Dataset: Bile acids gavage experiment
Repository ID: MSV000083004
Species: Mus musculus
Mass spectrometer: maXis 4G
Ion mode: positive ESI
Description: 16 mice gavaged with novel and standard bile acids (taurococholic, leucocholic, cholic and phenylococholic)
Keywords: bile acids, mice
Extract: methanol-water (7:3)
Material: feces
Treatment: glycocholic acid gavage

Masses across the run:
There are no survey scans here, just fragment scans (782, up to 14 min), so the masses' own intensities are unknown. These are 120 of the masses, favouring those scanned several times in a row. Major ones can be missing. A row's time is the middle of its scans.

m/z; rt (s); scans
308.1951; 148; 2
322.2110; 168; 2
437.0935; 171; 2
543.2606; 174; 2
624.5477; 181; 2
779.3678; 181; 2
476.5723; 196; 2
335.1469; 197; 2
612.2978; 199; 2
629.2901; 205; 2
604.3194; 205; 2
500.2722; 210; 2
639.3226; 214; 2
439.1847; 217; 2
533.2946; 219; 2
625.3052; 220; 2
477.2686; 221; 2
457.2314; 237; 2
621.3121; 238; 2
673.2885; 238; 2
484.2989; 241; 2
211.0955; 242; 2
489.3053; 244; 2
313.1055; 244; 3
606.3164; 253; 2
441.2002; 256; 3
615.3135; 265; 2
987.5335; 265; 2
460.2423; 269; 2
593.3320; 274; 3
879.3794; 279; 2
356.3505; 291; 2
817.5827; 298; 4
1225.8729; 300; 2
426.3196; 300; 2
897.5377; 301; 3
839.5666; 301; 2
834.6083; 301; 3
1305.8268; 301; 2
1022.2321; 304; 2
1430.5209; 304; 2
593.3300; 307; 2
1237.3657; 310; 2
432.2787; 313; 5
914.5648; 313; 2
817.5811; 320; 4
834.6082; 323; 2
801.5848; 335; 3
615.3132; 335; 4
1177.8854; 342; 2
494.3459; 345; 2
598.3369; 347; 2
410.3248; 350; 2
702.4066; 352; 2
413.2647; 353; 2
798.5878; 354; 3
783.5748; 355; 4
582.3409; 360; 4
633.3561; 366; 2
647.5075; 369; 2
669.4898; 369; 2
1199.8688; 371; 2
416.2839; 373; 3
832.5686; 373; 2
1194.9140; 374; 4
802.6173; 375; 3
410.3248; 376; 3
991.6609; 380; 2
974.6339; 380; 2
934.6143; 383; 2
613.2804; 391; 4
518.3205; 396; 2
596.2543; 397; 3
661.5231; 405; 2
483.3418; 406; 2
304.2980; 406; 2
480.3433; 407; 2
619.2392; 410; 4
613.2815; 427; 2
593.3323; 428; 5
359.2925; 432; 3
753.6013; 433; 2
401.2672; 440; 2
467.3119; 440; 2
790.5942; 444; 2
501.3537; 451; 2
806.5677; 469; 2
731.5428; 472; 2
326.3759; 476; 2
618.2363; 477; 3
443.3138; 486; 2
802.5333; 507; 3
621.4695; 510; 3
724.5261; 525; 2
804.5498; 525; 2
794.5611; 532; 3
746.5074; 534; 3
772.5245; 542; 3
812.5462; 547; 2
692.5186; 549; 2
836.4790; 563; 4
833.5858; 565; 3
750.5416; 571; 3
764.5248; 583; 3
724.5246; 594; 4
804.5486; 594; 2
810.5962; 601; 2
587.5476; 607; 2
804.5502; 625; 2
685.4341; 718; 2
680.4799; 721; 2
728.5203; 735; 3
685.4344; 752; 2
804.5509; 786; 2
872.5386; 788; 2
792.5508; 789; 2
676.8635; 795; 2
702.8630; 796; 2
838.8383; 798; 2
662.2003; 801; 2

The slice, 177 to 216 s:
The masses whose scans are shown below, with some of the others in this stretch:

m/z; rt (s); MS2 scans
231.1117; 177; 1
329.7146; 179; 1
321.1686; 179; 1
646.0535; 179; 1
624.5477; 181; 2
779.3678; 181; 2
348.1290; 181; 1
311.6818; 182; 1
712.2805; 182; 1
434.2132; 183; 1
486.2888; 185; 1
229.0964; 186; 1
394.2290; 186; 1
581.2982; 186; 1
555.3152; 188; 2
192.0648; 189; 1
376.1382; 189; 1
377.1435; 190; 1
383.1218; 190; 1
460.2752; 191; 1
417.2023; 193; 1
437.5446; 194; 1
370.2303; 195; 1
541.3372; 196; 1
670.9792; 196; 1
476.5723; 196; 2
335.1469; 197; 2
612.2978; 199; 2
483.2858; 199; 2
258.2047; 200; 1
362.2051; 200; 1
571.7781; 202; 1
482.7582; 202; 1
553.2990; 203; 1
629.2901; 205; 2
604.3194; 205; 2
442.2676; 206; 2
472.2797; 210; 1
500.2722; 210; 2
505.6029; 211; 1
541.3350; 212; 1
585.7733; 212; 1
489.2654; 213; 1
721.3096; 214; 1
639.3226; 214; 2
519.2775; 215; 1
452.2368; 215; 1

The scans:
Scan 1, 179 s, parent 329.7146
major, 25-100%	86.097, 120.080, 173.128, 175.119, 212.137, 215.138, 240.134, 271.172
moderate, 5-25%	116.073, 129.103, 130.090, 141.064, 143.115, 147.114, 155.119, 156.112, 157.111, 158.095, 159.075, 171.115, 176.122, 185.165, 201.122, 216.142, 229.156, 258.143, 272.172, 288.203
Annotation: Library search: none. No confident formula. Fragments with one fitting formula: 86.097 C5H12N+.

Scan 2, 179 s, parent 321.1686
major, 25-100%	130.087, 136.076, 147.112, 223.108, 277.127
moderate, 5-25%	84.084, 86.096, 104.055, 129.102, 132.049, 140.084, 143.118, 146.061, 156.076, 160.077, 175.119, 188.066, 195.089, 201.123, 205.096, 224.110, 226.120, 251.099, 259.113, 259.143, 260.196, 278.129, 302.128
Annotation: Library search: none. No confident formula. Fragments with one fitting formula: 147.112 C6H15N2O2+, 86.096 C5H12N+.

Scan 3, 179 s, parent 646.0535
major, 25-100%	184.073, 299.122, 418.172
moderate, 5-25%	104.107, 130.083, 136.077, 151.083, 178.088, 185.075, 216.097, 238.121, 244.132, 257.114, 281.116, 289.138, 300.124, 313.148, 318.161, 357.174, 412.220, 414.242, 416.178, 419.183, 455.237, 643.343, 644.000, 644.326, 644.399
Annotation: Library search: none. No confident formula. Fragments with one fitting formula: 136.077 C8H10NO+, 104.107 C5H14NO+.

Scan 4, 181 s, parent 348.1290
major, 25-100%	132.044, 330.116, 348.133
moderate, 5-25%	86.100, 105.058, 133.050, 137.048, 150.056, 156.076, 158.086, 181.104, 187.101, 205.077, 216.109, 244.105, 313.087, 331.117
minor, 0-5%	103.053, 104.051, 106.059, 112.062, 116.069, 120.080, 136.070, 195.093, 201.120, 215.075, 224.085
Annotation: Ion formula probably C15H18N5O5+. Another ion of the same compound would help confirm this. (p = 0.62).
Annotated peaks:
  348.133 C15H18N5O5+ precursor
  244.105 C8H14N5O4+ loss of C7H4O
  216.109 C7H14N5O3+ loss of C8H4O2
  205.077 C14H9N2+
  195.093 C13H11N2+ loss of C2H7N3O5
  150.056 C8H8NO2+ loss of C7H10N4O3
  132.044 C8H6NO+
  105.058 C7H7N+•
  104.051 C7H6N+
  103.053 C8H7+

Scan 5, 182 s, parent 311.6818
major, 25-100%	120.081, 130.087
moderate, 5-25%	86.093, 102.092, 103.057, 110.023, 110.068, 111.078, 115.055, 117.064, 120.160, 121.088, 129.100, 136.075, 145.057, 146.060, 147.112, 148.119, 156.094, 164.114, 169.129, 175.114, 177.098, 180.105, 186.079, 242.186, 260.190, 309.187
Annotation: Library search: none. No confident formula.

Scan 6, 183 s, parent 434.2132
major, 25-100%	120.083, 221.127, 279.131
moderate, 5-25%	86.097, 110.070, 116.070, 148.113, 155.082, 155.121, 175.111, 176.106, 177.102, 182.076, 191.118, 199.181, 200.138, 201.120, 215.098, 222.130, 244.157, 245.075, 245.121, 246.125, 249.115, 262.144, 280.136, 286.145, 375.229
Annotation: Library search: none. No confident formula. Fragments with one fitting formula: 148.113 C10H14N+, 116.070 C5H10NO2+, 86.097 C5H12N+.

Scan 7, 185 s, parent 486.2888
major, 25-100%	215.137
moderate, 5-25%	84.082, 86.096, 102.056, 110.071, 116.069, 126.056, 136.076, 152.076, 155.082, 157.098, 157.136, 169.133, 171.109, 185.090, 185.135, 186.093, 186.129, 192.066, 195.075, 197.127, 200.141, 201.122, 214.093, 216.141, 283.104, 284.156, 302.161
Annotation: Likely formula C22H39N5O7 ([M+H]+, ion C22H40N5O7+). This scan alone may not settle the call. (p = 0.92).
Annotated peaks:
  302.161 C14H24NO6+ loss of C8H16N4O
  284.156 C8H22N5O6+
  283.104 C11H15N4O5+
  200.141 C9H18N3O2+
  192.066 C10H10NO3+
  186.129 C13H16N+
  185.090 C6H11N5O2+•
  169.133 C9H17N2O+
  157.098 C7H13N2O2+
  155.082 C7H11N2O2+
  136.076 C8H10NO+
  110.071 C5H8N3+
  102.056 C4H8NO2+
  86.096 C5H12N+
  84.082 C5H10N+
Candidates for C22H39N5O7 [M+H]+, with the chance of each:
  CC(C)CC(N)C(=O)NC(C)C(=O)NC(CO)C(=O)N1CCCC1C(=O)NC(C(=O)O)C(C)C (in silico) 0.08
  CC(C)CC(NC(=O)C(C)N)C(=O)NC(CO)C(=O)N1CCCC1C(=O)NC(C(=O)O)C(C)C (in silico) 0.03
  not listed 0.89

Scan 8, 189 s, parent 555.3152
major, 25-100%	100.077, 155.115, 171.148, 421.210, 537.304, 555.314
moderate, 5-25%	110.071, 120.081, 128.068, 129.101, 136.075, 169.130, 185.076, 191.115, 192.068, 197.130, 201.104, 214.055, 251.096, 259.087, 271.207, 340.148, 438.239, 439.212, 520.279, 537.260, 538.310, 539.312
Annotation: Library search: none. No confident formula. Neutral losses: H2O + NH3 to 520.279. Fragments with one fitting formula: 120.081 C8H10N+, 100.077 C5H10NO+.

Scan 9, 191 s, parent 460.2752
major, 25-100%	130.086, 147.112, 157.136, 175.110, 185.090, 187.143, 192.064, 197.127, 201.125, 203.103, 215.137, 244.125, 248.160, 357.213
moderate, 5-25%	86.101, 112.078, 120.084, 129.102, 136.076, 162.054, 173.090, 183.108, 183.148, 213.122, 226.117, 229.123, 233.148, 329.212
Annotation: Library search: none. No confident formula. Fragments with one fitting formula: 147.112 C6H15N2O2+.

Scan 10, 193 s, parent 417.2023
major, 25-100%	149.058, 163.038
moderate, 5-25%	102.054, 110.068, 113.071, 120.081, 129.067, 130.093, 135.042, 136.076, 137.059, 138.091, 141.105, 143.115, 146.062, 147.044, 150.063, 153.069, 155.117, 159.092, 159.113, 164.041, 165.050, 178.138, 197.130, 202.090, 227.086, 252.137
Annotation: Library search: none. No confident formula. Fragments with one fitting formula: 120.081 C8H10N+, 113.071 C5H9N2O+, 102.054 C4H8NO2+.

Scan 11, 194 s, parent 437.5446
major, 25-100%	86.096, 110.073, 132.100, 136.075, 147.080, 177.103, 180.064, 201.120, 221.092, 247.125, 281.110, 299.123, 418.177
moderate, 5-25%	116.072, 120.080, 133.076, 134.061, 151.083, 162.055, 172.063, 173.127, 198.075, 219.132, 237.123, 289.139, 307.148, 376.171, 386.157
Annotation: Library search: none. No confident formula. Fragments with one fitting formula: 116.072 C5H10NO2+, 86.096 C5H12N+.

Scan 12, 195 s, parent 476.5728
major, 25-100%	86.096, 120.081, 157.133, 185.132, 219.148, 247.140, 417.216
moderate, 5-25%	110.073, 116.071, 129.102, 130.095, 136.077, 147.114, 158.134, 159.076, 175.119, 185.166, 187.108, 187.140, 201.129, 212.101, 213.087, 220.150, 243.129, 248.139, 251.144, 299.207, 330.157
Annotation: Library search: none. No confident formula. Fragments with one fitting formula: 136.077 C8H10NO+, 120.081 C8H10N+, 116.071 C5H10NO2+, 86.096 C5H12N+.

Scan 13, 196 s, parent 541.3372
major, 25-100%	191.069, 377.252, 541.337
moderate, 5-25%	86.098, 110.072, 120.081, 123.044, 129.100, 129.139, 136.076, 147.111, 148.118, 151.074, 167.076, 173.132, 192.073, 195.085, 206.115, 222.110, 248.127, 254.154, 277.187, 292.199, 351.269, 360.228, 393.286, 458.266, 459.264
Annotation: Ion formula probably C30H45N4O5+. This scan alone may not settle the call. (p = 0.68).
Annotated peaks:
  541.337 C30H45N4O5+ precursor
  393.286 C21H37N4O3+ loss of C9H8O2
  360.228 C20H30N3O3+ loss of C10H15NO2
  351.269 C25H35O+ loss of C5H10N4O4
  277.187 C11H25N4O4+
  254.154 C17H20NO+
  222.110 C7H16N3O5+
  206.115 C7H16N3O4+
  191.069 C9H9N3O2+•
  173.132 C13H17+
  151.074 C7H9N3O+•
  136.076 C8H10NO+
  129.139 C7H17N2+
  123.044 C7H7O2+
  120.081 C8H10N+
  110.072 C5H8N3+

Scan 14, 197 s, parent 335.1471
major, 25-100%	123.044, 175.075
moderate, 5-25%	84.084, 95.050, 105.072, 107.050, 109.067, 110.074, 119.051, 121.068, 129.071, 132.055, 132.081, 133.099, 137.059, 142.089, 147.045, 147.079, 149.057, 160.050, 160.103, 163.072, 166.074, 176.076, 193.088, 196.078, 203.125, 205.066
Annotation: Likely formula C18H22O6 ([M+H]+, ion C18H23O6+). (p = 0.80).
Annotated peaks:
  205.066 C15H9O+
  175.075 C11H11O2+ loss of C7H12O4
  147.045 C9H7O2+ loss of C9H16O4
  137.059 C8H9O2+ loss of C10H14O4
  129.071 C10H9+
  123.044 C7H7O2+
  107.050 C7H7O+
  95.050 C6H7O+

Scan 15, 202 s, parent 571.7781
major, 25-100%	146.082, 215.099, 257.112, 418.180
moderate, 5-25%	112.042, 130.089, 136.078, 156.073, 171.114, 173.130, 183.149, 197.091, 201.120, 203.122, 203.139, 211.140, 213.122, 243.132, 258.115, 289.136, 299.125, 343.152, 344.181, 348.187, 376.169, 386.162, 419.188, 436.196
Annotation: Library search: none. No confident formula.

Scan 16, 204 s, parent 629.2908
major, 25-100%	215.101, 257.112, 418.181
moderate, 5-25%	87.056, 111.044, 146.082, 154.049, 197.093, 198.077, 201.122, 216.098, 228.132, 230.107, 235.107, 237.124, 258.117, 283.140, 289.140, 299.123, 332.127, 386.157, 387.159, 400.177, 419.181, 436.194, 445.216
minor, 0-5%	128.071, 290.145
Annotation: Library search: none. No confident formula. Fragments with one fitting formula: 146.082 C6H12NO3+, 87.056 C3H7N2O+.

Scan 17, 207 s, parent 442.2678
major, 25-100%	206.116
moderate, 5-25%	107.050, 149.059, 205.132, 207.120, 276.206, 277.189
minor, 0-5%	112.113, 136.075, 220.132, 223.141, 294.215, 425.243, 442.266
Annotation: Likely formula C25H35N3O4 ([M+H]+, ion C25H36N3O4+). (p = 0.86).
Annotated peaks:
  442.266 C25H36N3O4+ precursor
  276.206 C16H26N3O+ loss of C9H10O3
  220.132 C13H18NO2+
  206.116 C12H16NO2+
  149.059 C9H9O2+
  107.050 C7H7O+
Candidates for C25H35N3O4 [M+H]+, with the chance of each:
  NCCCCN(CCCNC(=O)CCc1ccc(O)cc1)C(=O)CCc1ccc(O)cc1 (in silico) 0.11
  O=C(CCc1ccc(O)cc1)NCCCCNCCCNC(=O)CCc1ccc(O)cc1 (in silico) 0.05
  not listed 0.84

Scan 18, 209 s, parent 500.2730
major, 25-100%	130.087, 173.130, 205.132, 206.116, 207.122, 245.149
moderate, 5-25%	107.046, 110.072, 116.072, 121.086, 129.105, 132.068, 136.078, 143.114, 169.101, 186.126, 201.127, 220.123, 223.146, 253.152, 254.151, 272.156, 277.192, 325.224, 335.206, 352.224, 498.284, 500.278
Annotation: Ion formula probably C27H38N3O6+. (p = 0.59).
Annotated peaks:
  500.278 C27H38N3O6+ precursor
  352.224 C18H30N3O4+ loss of C9H8O2
  325.224 C18H31NO4+•
  277.192 C16H25N2O2+
  272.156 C21H20+•
  254.151 C12H20N3O3+
  245.149 C11H21N2O4+
  201.127 C14H17O+
  173.130 C8H17N2O2+
  169.101 C13H13+
  132.068 C8H8N2+•
  130.087 C6H12NO2+
  121.086 C5H13O3+
  110.072 C5H8N3+
  107.046 C2H7N2O3+
Candidates for C27H37N3O6 [M+H]+, with the chance of each:
  O=C(CO)NCCCCN(CCCNC(=O)CCc1ccc(O)cc1)C(=O)CCc1ccc(O)cc1 (in silico) 0.13
  not listed 0.87

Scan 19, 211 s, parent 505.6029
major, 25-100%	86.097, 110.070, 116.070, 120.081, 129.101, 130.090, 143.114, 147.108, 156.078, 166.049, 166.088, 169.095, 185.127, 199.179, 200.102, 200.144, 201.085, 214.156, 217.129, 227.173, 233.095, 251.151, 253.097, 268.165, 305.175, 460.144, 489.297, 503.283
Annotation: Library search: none. No confident formula. Fragments with one fitting formula: 120.081 C8H10N+, 116.070 C5H10NO2+, 86.097 C5H12N+.

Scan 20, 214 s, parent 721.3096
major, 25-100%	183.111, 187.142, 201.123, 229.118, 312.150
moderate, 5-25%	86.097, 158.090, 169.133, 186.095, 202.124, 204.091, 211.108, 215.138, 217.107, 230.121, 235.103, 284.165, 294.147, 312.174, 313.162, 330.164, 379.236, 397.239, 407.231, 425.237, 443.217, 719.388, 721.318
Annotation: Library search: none. No confident formula. Fragments with one fitting formula: 86.097 C5H12N+.

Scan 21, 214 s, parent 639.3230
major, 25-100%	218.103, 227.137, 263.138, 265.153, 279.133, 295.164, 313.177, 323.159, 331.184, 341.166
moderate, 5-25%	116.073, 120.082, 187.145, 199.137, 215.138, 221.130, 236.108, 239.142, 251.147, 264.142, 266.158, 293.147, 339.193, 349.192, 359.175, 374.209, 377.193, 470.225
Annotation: Ion formula probably C30H47N4O11+. (p = 0.64).
Annotated peaks:
  377.193 C16H29N2O8+
  374.209 C20H28N3O4+
  359.175 C18H23N4O4+
  349.192 C22H25N2O2+
  339.193 C17H27N2O5+
  331.184 C10H27N4O8+
  313.177 C15H25N2O5+
  295.164 C15H23N2O4+
  293.147 C10H21N4O6+
  279.133 C14H19N2O4+
  263.138 C14H19N2O3+
  239.142 C17H19O+
  236.108 C16H14NO+
  227.137 C6H19N4O5+
  221.130 C12H17N2O2+
  218.103 C9H16NO5+
  215.138 C10H19N2O3+
  199.137 C14H17N+•
  187.145 C9H19N2O2+
  120.082 C8H10N+
Candidates for C30H46N4O11 [M+H]+, with the chance of each:
  CC(C)CC(NC(=O)C(NCC(=O)C(O)C(O)C(O)CO)C(C)O)C(=O)NC(Cc1ccccc1)C(=O)N1CCCC1C(=O)O (in silico) 0.14
  not listed 0.86

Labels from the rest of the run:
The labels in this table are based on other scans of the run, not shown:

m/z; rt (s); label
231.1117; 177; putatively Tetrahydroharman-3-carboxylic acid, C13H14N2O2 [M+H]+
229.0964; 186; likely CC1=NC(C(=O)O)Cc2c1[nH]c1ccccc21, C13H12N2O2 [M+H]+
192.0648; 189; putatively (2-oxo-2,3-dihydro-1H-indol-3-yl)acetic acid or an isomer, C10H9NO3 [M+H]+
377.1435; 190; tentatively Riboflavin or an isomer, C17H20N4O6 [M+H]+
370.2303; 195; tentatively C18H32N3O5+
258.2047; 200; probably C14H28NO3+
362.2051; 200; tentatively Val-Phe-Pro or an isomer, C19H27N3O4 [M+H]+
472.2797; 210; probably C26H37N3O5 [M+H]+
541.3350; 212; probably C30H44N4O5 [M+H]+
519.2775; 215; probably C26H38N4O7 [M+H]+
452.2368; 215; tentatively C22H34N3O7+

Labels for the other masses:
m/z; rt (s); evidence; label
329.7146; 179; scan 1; not assigned
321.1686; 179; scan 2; not assigned
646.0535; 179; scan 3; not assigned
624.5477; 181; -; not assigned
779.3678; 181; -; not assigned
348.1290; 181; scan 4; tentatively C15H18N5O5+
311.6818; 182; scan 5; not assigned
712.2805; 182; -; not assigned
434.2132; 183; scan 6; not assigned
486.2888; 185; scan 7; probably C22H39N5O7 [M+H]+
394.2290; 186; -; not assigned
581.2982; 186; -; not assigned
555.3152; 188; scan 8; not assigned
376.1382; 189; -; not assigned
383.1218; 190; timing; probably [2M+H]+ of the molecule that gives 192.0648 (putatively (2-oxo-2,3-dihydro-1H-indol-3-yl)acetic acid or an isomer)
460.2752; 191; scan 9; not assigned
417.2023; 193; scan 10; not assigned
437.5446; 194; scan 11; not assigned
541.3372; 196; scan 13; tentatively C30H45N4O5+
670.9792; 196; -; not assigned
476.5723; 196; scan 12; not assigned
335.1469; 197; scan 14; probably C18H22O6 [M+H]+
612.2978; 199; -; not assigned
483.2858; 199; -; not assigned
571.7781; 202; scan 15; not assigned
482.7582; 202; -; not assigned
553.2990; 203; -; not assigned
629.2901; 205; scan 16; not assigned
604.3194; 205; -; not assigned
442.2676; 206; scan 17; probably C25H35N3O4 [M+H]+
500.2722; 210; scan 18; tentatively C27H38N3O6+
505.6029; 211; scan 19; not assigned
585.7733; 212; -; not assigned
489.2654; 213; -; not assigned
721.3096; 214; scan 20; not assigned
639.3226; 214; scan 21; tentatively C30H47N4O11+

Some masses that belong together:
- At 189 s, 2 masses probably come from one molecule, putatively (2-oxo-2,3-dihydro-1H-indol-3-yl)acetic acid or an isomer (C10H9NO3): 192.0648 [M+H]+ and 383.1218 [2M+H]+.